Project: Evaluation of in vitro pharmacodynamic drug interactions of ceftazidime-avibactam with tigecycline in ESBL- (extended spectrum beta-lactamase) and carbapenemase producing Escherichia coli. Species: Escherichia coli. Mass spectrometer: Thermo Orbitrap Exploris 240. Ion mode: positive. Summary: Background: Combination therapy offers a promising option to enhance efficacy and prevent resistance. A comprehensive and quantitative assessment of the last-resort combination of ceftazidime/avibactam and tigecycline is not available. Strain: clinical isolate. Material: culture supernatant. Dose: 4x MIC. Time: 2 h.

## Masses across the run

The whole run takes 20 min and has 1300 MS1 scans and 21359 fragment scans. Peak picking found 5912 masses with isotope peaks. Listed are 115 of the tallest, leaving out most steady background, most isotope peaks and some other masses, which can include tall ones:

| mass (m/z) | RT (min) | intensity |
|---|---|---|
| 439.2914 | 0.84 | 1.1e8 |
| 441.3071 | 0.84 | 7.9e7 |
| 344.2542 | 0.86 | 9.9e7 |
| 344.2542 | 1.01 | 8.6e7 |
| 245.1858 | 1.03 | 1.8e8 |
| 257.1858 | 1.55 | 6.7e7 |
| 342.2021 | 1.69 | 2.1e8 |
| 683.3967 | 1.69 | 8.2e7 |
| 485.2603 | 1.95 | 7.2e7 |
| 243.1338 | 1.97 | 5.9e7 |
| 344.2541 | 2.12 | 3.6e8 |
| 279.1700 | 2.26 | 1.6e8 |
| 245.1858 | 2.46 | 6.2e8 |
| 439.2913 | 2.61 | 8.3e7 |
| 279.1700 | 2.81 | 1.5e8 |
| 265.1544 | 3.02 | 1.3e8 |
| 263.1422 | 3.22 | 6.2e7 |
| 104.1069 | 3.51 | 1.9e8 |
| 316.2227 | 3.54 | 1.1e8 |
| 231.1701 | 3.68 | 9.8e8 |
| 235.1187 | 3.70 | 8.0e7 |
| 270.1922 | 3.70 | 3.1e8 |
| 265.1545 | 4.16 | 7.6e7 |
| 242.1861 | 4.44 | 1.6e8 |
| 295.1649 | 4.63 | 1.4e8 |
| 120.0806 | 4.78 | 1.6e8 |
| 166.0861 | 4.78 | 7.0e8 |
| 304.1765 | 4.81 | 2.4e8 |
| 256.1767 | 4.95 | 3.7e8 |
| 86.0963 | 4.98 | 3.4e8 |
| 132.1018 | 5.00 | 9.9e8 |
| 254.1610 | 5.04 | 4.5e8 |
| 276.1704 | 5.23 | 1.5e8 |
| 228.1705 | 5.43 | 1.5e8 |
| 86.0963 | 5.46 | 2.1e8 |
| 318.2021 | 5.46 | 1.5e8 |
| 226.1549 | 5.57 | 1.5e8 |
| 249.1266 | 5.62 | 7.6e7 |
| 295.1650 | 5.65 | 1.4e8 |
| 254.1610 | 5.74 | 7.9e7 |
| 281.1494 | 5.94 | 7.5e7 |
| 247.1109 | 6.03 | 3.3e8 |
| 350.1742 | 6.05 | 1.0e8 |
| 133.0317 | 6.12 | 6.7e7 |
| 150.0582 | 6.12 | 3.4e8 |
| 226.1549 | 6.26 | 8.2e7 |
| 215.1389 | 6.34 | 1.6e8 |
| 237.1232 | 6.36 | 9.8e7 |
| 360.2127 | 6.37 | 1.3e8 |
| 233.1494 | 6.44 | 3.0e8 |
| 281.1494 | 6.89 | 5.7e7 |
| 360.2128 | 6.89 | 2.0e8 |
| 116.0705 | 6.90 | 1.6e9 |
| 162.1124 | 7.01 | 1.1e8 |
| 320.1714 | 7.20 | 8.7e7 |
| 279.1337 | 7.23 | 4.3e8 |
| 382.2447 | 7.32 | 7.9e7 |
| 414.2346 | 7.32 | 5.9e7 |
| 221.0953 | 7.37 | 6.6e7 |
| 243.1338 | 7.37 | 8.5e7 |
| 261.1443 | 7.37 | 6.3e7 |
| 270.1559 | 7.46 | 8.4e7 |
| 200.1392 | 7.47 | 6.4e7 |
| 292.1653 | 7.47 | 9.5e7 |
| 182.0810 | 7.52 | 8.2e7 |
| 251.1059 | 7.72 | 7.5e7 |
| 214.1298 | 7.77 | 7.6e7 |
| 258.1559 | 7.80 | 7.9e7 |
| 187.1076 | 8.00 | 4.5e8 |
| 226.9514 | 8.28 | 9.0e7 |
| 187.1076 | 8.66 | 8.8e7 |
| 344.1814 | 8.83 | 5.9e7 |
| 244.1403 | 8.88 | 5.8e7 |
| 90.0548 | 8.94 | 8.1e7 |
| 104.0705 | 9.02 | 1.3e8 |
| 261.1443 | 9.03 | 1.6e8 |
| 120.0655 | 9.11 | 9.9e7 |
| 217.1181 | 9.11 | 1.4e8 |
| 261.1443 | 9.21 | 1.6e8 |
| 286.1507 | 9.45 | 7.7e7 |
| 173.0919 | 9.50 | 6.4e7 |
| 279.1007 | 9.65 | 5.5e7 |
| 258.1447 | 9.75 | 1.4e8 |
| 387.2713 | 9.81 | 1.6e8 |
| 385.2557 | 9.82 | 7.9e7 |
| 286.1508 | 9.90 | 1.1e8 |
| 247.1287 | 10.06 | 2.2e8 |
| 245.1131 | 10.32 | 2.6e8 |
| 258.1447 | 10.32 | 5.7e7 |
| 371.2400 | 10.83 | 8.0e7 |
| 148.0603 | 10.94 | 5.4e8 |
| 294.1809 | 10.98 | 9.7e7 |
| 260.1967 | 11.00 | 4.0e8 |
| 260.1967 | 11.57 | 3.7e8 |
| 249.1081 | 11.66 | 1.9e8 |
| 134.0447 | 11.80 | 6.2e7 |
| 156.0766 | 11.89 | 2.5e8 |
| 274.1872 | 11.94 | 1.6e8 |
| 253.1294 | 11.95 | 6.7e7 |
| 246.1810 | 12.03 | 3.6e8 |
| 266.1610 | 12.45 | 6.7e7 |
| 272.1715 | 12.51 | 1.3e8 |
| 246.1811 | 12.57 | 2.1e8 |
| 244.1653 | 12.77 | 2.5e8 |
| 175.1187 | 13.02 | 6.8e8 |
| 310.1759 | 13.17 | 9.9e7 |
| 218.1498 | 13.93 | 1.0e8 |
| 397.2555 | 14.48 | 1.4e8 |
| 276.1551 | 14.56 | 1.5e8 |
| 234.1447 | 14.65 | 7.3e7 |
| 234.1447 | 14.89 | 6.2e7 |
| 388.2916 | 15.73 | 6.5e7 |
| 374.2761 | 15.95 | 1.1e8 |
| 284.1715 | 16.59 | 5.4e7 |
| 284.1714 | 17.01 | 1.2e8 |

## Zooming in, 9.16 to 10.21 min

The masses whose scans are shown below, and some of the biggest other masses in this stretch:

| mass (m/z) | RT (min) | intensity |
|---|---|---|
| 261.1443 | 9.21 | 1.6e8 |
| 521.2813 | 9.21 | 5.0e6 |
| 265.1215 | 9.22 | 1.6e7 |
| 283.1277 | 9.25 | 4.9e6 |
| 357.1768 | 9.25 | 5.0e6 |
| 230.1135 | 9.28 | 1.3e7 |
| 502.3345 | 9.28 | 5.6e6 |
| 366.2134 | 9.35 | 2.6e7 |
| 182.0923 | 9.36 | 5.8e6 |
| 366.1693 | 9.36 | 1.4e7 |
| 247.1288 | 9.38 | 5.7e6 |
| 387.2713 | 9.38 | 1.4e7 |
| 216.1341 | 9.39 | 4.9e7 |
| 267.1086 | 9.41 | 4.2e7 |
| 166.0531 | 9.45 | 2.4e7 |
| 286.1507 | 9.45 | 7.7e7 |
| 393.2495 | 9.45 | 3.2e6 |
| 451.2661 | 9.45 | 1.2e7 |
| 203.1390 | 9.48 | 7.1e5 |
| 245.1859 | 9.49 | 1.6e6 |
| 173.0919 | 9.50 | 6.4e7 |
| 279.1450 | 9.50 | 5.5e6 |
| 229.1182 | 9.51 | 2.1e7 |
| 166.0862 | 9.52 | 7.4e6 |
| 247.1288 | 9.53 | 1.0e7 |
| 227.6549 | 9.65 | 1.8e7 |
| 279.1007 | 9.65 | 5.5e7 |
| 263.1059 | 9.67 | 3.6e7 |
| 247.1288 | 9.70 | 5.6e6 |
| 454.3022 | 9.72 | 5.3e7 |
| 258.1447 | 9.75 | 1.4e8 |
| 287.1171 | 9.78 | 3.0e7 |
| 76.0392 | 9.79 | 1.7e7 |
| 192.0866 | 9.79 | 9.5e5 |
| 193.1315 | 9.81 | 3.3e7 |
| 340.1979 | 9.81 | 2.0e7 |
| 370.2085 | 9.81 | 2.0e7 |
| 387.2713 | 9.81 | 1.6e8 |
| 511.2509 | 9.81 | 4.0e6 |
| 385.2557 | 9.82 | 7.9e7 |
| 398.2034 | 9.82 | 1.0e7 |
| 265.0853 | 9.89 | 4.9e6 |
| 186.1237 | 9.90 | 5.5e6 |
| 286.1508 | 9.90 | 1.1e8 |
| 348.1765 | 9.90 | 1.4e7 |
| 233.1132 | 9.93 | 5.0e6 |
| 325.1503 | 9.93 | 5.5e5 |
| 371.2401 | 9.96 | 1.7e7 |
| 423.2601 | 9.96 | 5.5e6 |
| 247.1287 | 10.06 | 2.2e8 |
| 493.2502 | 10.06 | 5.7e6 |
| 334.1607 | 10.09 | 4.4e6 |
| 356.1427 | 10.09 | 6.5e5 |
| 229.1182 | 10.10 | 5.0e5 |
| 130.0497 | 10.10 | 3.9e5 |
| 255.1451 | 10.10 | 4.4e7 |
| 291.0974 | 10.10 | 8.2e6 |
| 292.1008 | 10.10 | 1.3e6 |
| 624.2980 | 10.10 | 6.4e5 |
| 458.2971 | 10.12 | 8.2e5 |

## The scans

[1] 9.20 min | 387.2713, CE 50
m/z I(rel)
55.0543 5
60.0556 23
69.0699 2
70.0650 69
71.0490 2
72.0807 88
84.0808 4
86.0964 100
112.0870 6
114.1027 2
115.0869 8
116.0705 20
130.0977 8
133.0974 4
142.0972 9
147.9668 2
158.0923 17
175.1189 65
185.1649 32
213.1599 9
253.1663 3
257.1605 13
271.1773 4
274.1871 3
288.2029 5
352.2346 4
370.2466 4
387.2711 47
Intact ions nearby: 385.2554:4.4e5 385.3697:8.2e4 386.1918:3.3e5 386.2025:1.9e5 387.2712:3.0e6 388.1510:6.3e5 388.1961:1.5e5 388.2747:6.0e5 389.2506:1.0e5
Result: Tentatively VIR, CCC(C)C(NC(=O)C(N)C(C)C)C(=O)NC(CCCN=C(N)N)C(=O)O or a related isomer (C17H34N6O4, [M+H]+). Confidence 0.52. Class: Polypeptides.
Chance of each structure for C17H34N6O4 [M+H]+: VIR, CCC(C)C(NC(=O)C(N)C(C)C)C(=O)NC(CCCN=C(N)N)C(=O)O 0.18 | valylleucylarginine, CC(C)CC(NC(=O)C(N)C(C)C)C(=O)NC(CCCN=C(N)N)C(=O)O 0.10 | none of these 0.72
Fragment ions: 387.2711: precursor | 352.2346: C17H30N5O3+ (loss of H2O + NH3) | 288.2029: C12H26N5O3+ (loss of C5H9NO) | 257.1605: C11H21N4O3+ (loss of C6H14N2O) | 213.1599: C11H21N2O2+ (loss of C6H14N4O2) | 185.1649: C10H21N2O+ | 175.1189: C6H15N4O2+ | 158.0923: C6H12N3O2+ | 142.0972: C6H12N3O+ | 130.0977: C5H12N3O+ | 116.0705: C5H10NO2+ | 115.0869: C5H11N2O+ | 112.0870: C5H10N3+ | 86.0964: C5H12N+ | 72.0807: C4H10N+ | 70.0650: C4H8N+ | 55.0543: C4H7+

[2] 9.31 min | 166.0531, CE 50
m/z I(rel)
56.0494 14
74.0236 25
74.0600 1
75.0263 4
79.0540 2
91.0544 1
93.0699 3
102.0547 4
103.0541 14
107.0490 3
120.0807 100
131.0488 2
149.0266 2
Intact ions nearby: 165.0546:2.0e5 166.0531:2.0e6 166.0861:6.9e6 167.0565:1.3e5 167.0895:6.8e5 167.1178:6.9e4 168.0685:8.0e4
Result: Best ion formula, uncertain: C5H12NO3S+. This scan alone may not settle the call. Much of the strong signal is not assigned to this ion. The spectrum may be mixed.

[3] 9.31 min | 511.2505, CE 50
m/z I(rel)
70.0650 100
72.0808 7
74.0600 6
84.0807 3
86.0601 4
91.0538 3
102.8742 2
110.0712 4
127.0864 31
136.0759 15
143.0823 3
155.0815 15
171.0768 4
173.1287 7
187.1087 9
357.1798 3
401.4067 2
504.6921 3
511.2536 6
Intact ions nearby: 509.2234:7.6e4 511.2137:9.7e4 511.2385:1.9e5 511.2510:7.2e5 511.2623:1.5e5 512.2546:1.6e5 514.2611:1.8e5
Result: Tentatively CC(NC(=O)C1CCCN1C(=O)CNC(=O)C1CC(O)CN1C(=O)C1CCCN1C(=O)CN)C(=O)O or a related isomer (C22H34N6O8, [M+H]+). Confidence 0.52. Class: Polypeptides.
Fragment ions: 511.2536: precursor | 173.1287: C8H17N2O2+ | 155.0815: C7H11N2O2+ | 136.0759: C8H10NO+ | 127.0864: C6H11N2O+ | 110.0712: C5H8N3+ | 86.0601: C4H8NO+ | 74.0600: C3H8NO+ | 72.0808: C4H10N+ | 70.0650: C4H8N+

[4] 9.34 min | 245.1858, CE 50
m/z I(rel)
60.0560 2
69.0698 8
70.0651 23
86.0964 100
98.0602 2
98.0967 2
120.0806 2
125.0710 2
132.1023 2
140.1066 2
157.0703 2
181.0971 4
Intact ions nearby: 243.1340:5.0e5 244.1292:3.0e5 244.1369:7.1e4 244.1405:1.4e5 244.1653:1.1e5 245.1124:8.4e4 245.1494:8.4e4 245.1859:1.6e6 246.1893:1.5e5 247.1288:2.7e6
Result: Tentatively H-Leu-Ile-OH, CCC(C)C(NC(=O)C(N)CC(C)C)C(=O)O or a related isomer (C12H24N2O3, [M+H]+). Confidence 0.58. Class: Carboxylic acids and derivatives.
Fragment ions: 86.0964: C5H12N+ (loss of C7H13NO3) | 70.0651: C4H8N+ (loss of C8H17NO3) | 69.0698: C5H9+ (loss of C7H16N2O3)

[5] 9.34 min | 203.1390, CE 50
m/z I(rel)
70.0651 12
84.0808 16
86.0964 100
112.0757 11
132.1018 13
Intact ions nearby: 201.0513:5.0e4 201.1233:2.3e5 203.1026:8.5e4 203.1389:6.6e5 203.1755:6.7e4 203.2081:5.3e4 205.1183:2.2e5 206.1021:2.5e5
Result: C9H19N2O3+; most likely C9H18N2O3 as [M+H]+. No structure assigned. Confidence 0.80.
Chance of each structure for C9H18N2O3 [M+H]+: Ala-Ile, CCC(C)C(NC(=O)C(C)N)C(=O)O 0.29 | none of these 0.71
Fragment ions: 132.1018: C6H14NO2+ (loss of C3H5NO) | 112.0757: C6H10NO+ (loss of C3H9NO2) | 86.0964: C5H12N+ (loss of C4H7NO3) | 84.0808: C5H10N+ (loss of C4H9NO3) | 70.0651: C4H8N+ (loss of C5H11NO3)

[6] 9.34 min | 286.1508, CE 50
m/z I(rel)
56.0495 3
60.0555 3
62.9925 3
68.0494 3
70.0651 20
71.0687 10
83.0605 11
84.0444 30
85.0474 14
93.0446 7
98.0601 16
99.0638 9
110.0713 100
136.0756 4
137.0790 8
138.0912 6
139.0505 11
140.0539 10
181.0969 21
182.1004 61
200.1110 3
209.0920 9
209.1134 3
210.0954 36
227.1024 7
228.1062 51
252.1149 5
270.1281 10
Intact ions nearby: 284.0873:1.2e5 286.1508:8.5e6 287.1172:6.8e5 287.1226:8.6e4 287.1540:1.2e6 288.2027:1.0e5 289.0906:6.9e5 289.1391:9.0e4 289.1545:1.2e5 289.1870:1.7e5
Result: C11H20N5O4+; most likely C11H19N5O4 as [M+H]+. No structure assigned. This scan alone may not settle the call. Confidence 0.92.
Chance of each structure for C11H19N5O4 [M+H]+: cyclo(L-arginyl-glutamyl), N=C(N)NCCCC1NC(=O)C(CCC(=O)O)NC1=O 0.43 | none of these 0.57
Fragment ions: 227.1024: C10H15N2O4+ (loss of CH5N3) | 209.0920: C10H13N2O3+ (loss of CH7N3O) | 181.0969: C9H13N2O2+ (loss of C2H7N3O2) | 139.0505: C6H7N2O2+ (loss of C5H13N3O2) | 138.0912: C8H12NO+ (loss of C3H8N4O3) | 136.0756: C8H10NO+ (loss of C3H10N4O3) | 110.0713: C5H8N3+ (loss of C6H12N2O4) | 98.0601: C5H8NO+ (loss of C6H12N4O3) | 93.0446: C5H5N2+ (loss of C6H15N3O4) | 84.0444: C4H6NO+ | 83.0605: C4H7N2+ | 70.0651: C4H8N+

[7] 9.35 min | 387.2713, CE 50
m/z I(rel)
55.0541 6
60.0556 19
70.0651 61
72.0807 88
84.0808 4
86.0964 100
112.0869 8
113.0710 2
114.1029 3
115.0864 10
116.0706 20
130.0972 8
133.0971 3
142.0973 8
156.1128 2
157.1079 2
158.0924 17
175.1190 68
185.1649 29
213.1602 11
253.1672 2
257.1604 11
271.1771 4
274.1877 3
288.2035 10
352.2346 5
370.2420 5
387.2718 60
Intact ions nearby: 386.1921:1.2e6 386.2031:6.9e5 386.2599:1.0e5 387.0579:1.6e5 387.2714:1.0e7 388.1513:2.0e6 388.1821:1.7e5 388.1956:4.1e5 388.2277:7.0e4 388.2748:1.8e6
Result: Tentatively VIR, CCC(C)C(NC(=O)C(N)C(C)C)C(=O)NC(CCCN=C(N)N)C(=O)O or a related isomer (C17H34N6O4, [M+H]+). Confidence 0.52.
Chance of each structure for C17H34N6O4 [M+H]+: VIR, CCC(C)C(NC(=O)C(N)C(C)C)C(=O)NC(CCCN=C(N)N)C(=O)O 0.18 | valylleucylarginine, CC(C)CC(NC(=O)C(N)C(C)C)C(=O)NC(CCCN=C(N)N)C(=O)O 0.10 | none of these 0.72
Fragment ions: 387.2718: precursor | 352.2346: C17H30N5O3+ (loss of H2O + NH3) | 288.2035: C12H26N5O3+ (loss of C5H9NO) | 271.1771: C12H23N4O3+ (loss of C5H12N2O) | 257.1604: C11H21N4O3+ (loss of C6H14N2O) | 213.1602: C11H21N2O2+ (loss of C6H14N4O2) | 185.1649: C10H21N2O+ | 175.1190: C6H15N4O2+ | 158.0924: C6H12N3O2+ | 142.0973: C6H12N3O+ | 130.0972: C5H12N3O+ | 116.0706: C5H10NO2+ | 115.0864: C5H11N2O+ | 112.0869: C5H10N3+ | 86.0964: C5H12N+ | 72.0807: C4H10N+ | 70.0651: C4H8N+ | 55.0541: C4H7+

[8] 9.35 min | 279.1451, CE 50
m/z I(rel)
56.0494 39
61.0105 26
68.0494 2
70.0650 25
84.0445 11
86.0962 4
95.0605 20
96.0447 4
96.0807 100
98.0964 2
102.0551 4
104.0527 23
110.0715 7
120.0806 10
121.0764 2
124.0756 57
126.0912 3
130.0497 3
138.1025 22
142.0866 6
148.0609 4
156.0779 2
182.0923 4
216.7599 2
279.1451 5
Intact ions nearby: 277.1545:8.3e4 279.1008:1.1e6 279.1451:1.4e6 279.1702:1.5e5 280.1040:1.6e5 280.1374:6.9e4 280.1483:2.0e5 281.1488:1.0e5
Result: Best ion formula, uncertain: C13H19N4O3+. Confidence 0.63.
Chance of each structure for C13H20N4O4 [M+H-H2O]+: O=C(O)C(Cc1cnc[nH]1)NCCN1CCCC1C(=O)O 0.22 | none of these 0.78
Fragment ions: 279.1451: precursor | 182.0923: C8H12N3O2+ (loss of C5H7NO) | 142.0866: C7H12NO2+ (loss of C6H7N3O) | 138.1025: C7H12N3+ (loss of C6H7NO3) | 124.0756: C7H10NO+ (loss of C6H9N3O2) | 120.0806: C8H10N+ (loss of C5H9N3O3) | 110.0715: C5H8N3+ (loss of C8H11NO3) | 96.0807: C6H10N+ (loss of C7H9N3O3) | 95.0605: C5H7N2+ (loss of C8H12N2O3) | 84.0445: C4H6NO+ (loss of C9H13N3O2) | 70.0650: C4H8N+ | 56.0494: C3H6N+

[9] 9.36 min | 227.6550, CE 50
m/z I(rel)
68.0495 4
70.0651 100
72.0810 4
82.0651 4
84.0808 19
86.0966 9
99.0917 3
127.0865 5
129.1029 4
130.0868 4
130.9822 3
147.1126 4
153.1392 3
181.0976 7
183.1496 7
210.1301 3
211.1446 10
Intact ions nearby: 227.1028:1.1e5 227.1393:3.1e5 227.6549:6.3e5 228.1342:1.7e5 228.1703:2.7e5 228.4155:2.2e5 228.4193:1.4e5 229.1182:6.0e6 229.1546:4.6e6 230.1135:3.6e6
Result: No confident formula. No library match.

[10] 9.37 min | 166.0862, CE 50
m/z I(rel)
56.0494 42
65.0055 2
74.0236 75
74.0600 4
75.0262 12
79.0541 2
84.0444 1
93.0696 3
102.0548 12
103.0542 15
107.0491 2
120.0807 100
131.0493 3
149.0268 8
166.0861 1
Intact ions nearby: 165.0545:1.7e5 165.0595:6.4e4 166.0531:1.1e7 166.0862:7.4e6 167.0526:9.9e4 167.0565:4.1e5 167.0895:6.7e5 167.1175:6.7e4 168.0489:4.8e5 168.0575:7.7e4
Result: [M+H]+ of C9H11NO2, probably Phenylalanine, NC(Cc1ccccc1)C(=O)O. Confidence 0.85. Class: Carboxylic acids and derivatives. The spectrum may be mixed.
Chance of each structure for C9H11NO2 [M+H]+: Phenylalanine, NC(Cc1ccccc1)C(=O)O 0.85 | none of these 0.15
Fragment ions: 166.0861: precursor | 120.0807: C8H10N+ phenylalanine immonium | 103.0542: C8H7+ (loss of CH5NO2) | 102.0548: C4H8NO2+ (loss of C5H4) | 74.0236: C2H4NO2+ (loss of C7H8) | 56.0494: C3H6N+ (loss of C6H6O2)

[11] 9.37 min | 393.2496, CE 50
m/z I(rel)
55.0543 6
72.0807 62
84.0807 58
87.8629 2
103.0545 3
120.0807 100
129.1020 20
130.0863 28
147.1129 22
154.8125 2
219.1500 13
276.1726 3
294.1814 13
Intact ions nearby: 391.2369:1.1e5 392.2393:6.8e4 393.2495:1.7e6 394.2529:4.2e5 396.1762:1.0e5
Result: Tentatively valylphenylalanyllysine, CC(C)C(N)C(=O)NC(Cc1ccccc1)C(=O)NC(CCCCN)C(=O)O or a related isomer (C20H32N4O4, [M+H]+). Confidence 0.69.
Fragment ions: 294.1814: C15H24N3O3+ (loss of C5H9NO) | 219.1500: C13H19N2O+ (loss of C7H14N2O3) | 147.1129: C6H15N2O2+ | 130.0863: C6H12NO2+ | 129.1020: C6H13N2O+ | 120.0807: C8H10N+ | 84.0807: C5H10N+ | 72.0807: C4H10N+ | 55.0543: C4H7+

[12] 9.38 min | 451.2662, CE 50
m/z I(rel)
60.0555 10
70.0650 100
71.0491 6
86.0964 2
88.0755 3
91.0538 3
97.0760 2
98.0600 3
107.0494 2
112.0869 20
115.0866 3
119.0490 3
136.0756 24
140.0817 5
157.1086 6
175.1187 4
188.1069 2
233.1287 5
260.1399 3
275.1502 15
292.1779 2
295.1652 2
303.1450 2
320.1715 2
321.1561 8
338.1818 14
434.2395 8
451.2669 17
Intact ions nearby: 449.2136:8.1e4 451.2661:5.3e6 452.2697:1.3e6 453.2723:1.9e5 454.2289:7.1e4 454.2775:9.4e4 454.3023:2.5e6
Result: Tentatively Arg-Tyr-Ile, CCC(C)C(NC(=O)C(Cc1ccc(O)cc1)NC(=O)C(N)CCCN=C(N)N)C(=O)O or a related isomer (C21H34N6O5, [M+H]+). Confidence 0.52. Class: Polypeptides.
Fragment ions: 451.2669: precursor | 434.2395: C21H32N5O5+ (loss of NH3) | 338.1818: C15H24N5O4+ (loss of C6H11NO) | 321.1561: C15H21N4O4+ (loss of C6H14N2O) | 275.1502: C14H19N4O2+ (loss of C7H16N2O3) | 233.1287: C13H17N2O2+ | 157.1086: C6H13N4O+ | 140.0817: C6H10N3O+ | 136.0756: C8H10NO+ | 112.0869: C5H10N3+ | 71.0491: C4H7O+ | 70.0650: C4H8N+

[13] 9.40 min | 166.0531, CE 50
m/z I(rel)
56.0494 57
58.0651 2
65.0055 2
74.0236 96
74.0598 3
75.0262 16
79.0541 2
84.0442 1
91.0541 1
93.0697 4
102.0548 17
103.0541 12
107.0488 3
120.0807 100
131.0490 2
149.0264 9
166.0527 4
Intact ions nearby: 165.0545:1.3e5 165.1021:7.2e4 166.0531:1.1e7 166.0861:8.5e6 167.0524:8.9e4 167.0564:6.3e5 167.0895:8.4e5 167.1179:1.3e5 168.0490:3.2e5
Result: [M+H]+ of C5H11NO3S, probably Methionine sulfoxide, C[S+]([O-])CCC(N)C(=O)O. Confidence 0.87.
Chance of each structure for C5H11NO3S [M+H]+: Methionine sulfoxide, C[S+]([O-])CCC(N)C(=O)O 0.87 | none of these 0.13
Fragment ions: 166.0527: precursor | 149.0264: C5H9O3S+ (loss of NH3) | 102.0548: C4H8NO2+ from *CCC(N)C(=O)O | 74.0236: C2H4NO2+ (loss of C3H8OS) | 56.0494: C3H6N+ (loss of C2H6O3S)

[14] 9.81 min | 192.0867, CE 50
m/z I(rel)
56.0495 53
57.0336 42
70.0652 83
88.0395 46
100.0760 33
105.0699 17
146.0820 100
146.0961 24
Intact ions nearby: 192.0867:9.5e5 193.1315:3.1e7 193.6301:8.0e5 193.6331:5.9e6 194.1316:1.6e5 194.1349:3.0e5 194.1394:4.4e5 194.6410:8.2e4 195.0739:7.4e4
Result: C7H14NO5+; most likely C7H13NO5 as [M+H]+. No structure assigned. Confidence 0.84.
Chance of each structure for C7H13NO5 [M+H]+: CC(NC(C(=O)O)C(C)O)C(=O)O 0.23 | CC(CO)NC(CC(=O)O)C(=O)O 0.08 | none of these 0.69
Fragment ions: 146.0820: C6H12NO3+ (loss of CH2O2) | 100.0760: C5H10NO+ (loss of C2H4O4) | 88.0395: C3H6NO2+ (loss of C4H8O3) | 70.0652: C4H8N+ (loss of C3H6O5) | 57.0336: C3H5O+ (loss of C4H9NO4) | 56.0495: C3H6N+ (loss of C4H8O5)

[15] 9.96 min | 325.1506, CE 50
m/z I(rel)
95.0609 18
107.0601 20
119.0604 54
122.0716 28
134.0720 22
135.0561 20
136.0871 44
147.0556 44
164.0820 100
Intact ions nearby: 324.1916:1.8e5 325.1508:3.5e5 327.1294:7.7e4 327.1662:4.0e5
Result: Best ion formula, uncertain: C14H21N4O5+. Confidence 0.86.
Fragment ions: 164.0820: C8H10N3O+ (loss of C6H11NO4) | 147.0556: C8H7N2O+ (loss of C6H14N2O4) | 136.0871: C7H10N3+ (loss of C7H11NO5) | 135.0561: C7H7N2O+ (loss of C7H14N2O4) | 134.0720: C7H8N3+ (loss of C7H13NO5) | 122.0716: C6H8N3+ | 119.0604: C7H7N2+ | 107.0601: C6H7N2+ | 95.0609: C5H7N2+

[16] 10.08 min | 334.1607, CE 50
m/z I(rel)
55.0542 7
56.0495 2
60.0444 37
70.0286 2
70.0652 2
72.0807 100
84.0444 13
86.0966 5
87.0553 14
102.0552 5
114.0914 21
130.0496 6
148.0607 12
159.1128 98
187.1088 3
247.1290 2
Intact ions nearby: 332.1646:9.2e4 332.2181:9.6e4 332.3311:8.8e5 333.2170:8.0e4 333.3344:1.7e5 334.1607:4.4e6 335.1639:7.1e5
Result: Tentatively Ser-Val-Glu, CC(C)C(NC(=O)C(N)CO)C(=O)NC(CCC(=O)O)C(=O)O or a related isomer (C13H23N3O7, [M+H]+). Confidence 0.58. Class: Polypeptides.
Fragment ions: 159.1128: C7H15N2O2+ (loss of C6H9NO5) | 148.0607: C5H10NO4+ (loss of C8H14N2O3) | 130.0496: C5H8NO3+ | 114.0914: C6H12NO+ | 102.0552: C4H8NO2+ | 87.0553: C3H7N2O+ | 86.0966: C5H12N+ | 84.0444: C4H6NO+ | 72.0807: C4H10N+ | 60.0444: C2H6NO+ | 55.0542: C4H7+

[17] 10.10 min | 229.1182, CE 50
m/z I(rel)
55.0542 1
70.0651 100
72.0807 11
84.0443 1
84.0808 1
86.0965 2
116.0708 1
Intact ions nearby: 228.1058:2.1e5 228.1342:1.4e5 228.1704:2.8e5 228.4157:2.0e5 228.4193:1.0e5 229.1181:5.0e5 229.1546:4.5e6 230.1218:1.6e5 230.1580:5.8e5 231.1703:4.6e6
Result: By mass alone: 72.0807 C4H10N+, 70.0651 C4H8N+. Often a marker: 70.0651 (proline immonium); isomers are possible. No confident formula. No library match. The spectrum may be mixed.

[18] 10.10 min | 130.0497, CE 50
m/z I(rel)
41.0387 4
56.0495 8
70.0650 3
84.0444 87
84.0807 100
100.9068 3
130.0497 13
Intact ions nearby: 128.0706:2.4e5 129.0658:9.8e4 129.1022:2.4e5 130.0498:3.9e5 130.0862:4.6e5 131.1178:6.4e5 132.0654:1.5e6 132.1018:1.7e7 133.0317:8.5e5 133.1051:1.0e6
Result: Ion formula C5H8NO3+; adduct and structure open. The spectrum may be mixed.

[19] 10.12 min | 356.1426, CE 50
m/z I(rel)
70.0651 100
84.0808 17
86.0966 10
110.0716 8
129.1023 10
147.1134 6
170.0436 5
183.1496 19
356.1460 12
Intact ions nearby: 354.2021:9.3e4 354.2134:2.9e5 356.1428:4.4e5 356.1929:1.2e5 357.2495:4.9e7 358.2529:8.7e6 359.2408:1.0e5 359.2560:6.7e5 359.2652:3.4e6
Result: Comes out with scan 16, and together they fit one molecule, C13H23N3O7, as [M+H]+ there and [M+Na]+ here. So this ion is probably C13H23N3NaO7+.
Fragment ions: 356.1460: precursor | 183.1496: C10H19N2O+ (loss of C3H4NNaO6) | 129.1023: C6H13N2O+ | 110.0716: C5H8N3+ | 86.0966: C5H12N+ | 84.0808: C5H10N+ | 70.0651: C4H8N+

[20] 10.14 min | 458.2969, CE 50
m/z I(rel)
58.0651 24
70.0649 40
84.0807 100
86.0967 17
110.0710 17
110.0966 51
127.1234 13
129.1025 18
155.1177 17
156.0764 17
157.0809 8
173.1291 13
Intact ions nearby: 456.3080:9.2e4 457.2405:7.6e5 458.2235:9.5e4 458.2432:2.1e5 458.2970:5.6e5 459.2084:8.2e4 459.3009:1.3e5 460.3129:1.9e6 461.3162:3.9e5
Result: Ranked ion formulas (unconfirmed): C21H40N5O6+ 0.79. Top candidate: [M+H]+ of C21H39N5O6. Assuming C21H40N5O6+: peaks explained: 173.1291 C8H17N2O2+, 156.0764 C6H10N3O2+, 155.1177 C8H15N2O+, 129.1025 C6H13N2O+, 127.1234 C7H15N2+, 110.0966 C7H12N+, 110.0710 C5H8N3+, 86.0967 C5H12N+, 84.0807 C5H10N+, 70.0649 C4H8N+, 58.0651 C3H8N+. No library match.

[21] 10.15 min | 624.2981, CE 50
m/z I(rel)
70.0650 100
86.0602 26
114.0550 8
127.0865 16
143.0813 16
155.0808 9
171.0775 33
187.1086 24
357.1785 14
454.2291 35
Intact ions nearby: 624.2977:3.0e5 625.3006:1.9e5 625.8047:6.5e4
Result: C27H42N7O10+; most likely C27H41N7O10 as [M+H]+. No structure assigned. Confidence 0.78.
Fragment ions: 454.2291: C20H32N5O7+ (loss of C7H10N2O3) | 187.1086: C8H15N2O3+ | 155.0808: C7H11N2O2+ | 143.0813: C6H11N2O2+ | 127.0865: C6H11N2O+ | 114.0550: C5H8NO2+ | 86.0602: C4H8NO+ | 70.0650: C4H8N+

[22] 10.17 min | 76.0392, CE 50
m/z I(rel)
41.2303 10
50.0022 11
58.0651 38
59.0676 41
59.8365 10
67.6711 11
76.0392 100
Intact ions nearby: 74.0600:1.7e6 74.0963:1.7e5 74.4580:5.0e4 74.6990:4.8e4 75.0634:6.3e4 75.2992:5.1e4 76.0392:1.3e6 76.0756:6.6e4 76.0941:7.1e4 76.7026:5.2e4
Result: Best ion formula, uncertain: C2H6NO2+. Much of the strong signal is not assigned to this ion.

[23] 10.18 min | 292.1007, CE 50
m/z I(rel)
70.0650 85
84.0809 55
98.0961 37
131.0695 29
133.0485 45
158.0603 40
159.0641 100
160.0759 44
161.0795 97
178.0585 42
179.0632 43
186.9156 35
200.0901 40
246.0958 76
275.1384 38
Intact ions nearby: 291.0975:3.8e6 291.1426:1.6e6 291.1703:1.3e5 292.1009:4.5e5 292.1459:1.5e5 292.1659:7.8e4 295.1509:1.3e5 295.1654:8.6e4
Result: Ion formula C14H15N2O5+; adduct and structure open. What was isolated is the M+1 isotope of that ion.

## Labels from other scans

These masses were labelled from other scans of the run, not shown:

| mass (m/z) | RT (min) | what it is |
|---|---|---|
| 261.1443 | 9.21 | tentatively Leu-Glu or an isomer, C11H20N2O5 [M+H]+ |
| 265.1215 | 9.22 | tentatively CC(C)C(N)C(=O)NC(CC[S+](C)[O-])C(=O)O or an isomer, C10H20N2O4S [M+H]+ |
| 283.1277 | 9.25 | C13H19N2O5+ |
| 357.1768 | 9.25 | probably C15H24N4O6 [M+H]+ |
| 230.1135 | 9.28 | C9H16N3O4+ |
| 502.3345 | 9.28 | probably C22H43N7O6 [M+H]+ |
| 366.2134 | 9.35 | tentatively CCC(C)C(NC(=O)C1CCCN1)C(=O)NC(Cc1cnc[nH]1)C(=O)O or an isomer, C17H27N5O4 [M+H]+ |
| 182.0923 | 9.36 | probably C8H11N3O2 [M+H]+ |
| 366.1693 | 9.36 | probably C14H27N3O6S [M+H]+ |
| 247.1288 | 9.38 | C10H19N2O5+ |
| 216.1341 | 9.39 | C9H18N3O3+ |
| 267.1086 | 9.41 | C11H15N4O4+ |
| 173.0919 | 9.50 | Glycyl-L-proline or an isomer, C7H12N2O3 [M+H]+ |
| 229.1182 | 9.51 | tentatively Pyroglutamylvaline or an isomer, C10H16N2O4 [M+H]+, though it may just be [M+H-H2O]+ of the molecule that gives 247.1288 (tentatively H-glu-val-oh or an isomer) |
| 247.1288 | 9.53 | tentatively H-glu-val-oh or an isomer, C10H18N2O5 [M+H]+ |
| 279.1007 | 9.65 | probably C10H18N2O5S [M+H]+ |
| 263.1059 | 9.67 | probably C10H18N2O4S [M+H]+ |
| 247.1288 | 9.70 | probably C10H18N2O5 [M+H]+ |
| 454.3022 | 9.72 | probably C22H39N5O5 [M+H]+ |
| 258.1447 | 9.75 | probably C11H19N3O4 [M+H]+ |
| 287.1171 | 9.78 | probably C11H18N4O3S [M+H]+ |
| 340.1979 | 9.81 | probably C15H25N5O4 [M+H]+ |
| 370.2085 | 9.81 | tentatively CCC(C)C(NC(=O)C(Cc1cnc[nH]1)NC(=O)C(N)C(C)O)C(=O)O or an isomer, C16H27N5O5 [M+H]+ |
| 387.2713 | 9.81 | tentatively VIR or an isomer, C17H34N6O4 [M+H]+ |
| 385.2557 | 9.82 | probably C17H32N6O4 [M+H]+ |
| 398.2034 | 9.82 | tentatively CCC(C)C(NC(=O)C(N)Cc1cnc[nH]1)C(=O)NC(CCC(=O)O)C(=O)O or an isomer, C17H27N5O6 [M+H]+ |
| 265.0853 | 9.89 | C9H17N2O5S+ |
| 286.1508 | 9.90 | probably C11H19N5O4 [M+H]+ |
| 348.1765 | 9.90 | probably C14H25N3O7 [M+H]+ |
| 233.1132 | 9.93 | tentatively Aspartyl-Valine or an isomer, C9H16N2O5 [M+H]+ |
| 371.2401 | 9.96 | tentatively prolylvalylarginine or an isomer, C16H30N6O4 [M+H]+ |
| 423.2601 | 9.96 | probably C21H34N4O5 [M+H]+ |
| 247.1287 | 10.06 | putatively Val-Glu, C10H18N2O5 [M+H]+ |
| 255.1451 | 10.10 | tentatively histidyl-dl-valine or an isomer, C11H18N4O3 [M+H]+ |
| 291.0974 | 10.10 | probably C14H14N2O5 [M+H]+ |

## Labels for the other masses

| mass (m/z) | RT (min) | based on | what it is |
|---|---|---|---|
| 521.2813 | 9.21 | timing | probably [2M+H]+ of the molecule that gives 261.1443 (tentatively Leu-Glu or an isomer) |
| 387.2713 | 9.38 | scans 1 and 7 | tentatively VIR or an isomer, C17H34N6O4 [M+H]+ |
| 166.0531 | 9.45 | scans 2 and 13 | likely Methionine sulfoxide, C5H11NO3S [M+H]+ |
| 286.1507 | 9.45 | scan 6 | probably C11H19N5O4 [M+H]+ |
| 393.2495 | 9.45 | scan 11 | tentatively valylphenylalanyllysine or an isomer, C20H32N4O4 [M+H]+ |
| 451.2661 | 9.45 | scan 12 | tentatively Arg-Tyr-Ile or an isomer, C21H34N6O5 [M+H]+ |
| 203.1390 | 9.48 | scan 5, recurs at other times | probably C9H18N2O3 [M+H]+ (perhaps background, or a peak's tail) |
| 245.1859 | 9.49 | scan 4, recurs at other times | tentatively H-Leu-Ile-OH or an isomer, C12H24N2O3 [M+H]+ (perhaps background, or a peak's tail) |
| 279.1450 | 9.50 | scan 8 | tentatively C13H19N4O3+ |
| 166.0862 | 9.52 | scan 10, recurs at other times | likely Phenylalanine, C9H11NO2 [M+H]+ (the spectrum may be mixed) (perhaps background, or a peak's tail) |
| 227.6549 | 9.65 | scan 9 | unlabelled |
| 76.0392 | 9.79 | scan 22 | tentatively C2H6NO2+ (the spectrum may be mixed) |
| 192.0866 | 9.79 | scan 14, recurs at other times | probably C7H13NO5 [M+H]+ (perhaps background, or a peak's tail) |
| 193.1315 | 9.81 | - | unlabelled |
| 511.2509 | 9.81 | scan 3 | tentatively CC(NC(=O)C1CCCN1C(=O)CNC(=O)C1CC(O)CN1C(=O)C1CCCN1C(=O)CN)C(=O)O or an isomer, C22H34N6O8 [M+H]+ |
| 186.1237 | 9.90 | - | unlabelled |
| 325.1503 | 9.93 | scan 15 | tentatively C14H21N4O5+ |
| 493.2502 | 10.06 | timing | probably [2M+H]+ of the molecule that gives 247.1287 (putatively Val-Glu) |
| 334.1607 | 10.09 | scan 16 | tentatively Ser-Val-Glu or an isomer, C13H23N3O7 [M+H]+ |
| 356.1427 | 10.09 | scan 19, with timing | probably [M+Na]+ of the molecule that gives 334.1607 (tentatively Ser-Val-Glu or an isomer) |
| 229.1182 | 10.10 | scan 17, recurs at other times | unlabelled (perhaps background, or a peak's tail) |
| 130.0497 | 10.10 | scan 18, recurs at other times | probably C5H8NO3+ (the spectrum may be mixed) (perhaps background, or a peak's tail) |
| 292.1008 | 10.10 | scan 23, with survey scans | probably an isotope peak of 291.0974 |
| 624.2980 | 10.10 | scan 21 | probably C27H41N7O10 [M+H]+ |
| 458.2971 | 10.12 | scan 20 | unlabelled |

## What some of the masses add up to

- At 9.21 min, 2 masses probably come from one molecule, tentatively Leu-Glu or an isomer (C11H20N2O5): 261.1443 [M+H]+ and 521.2813 [2M+H]+.
- At 10.06 min, 2 masses probably come from one molecule, putatively Val-Glu (C10H18N2O5): 247.1287 [M+H]+ and 493.2502 [2M+H]+.
- At 10.09 min, 2 masses probably come from one molecule, tentatively Ser-Val-Glu or an isomer (C13H23N3O7): 334.1607 [M+H]+ and 356.1427 [M+Na]+.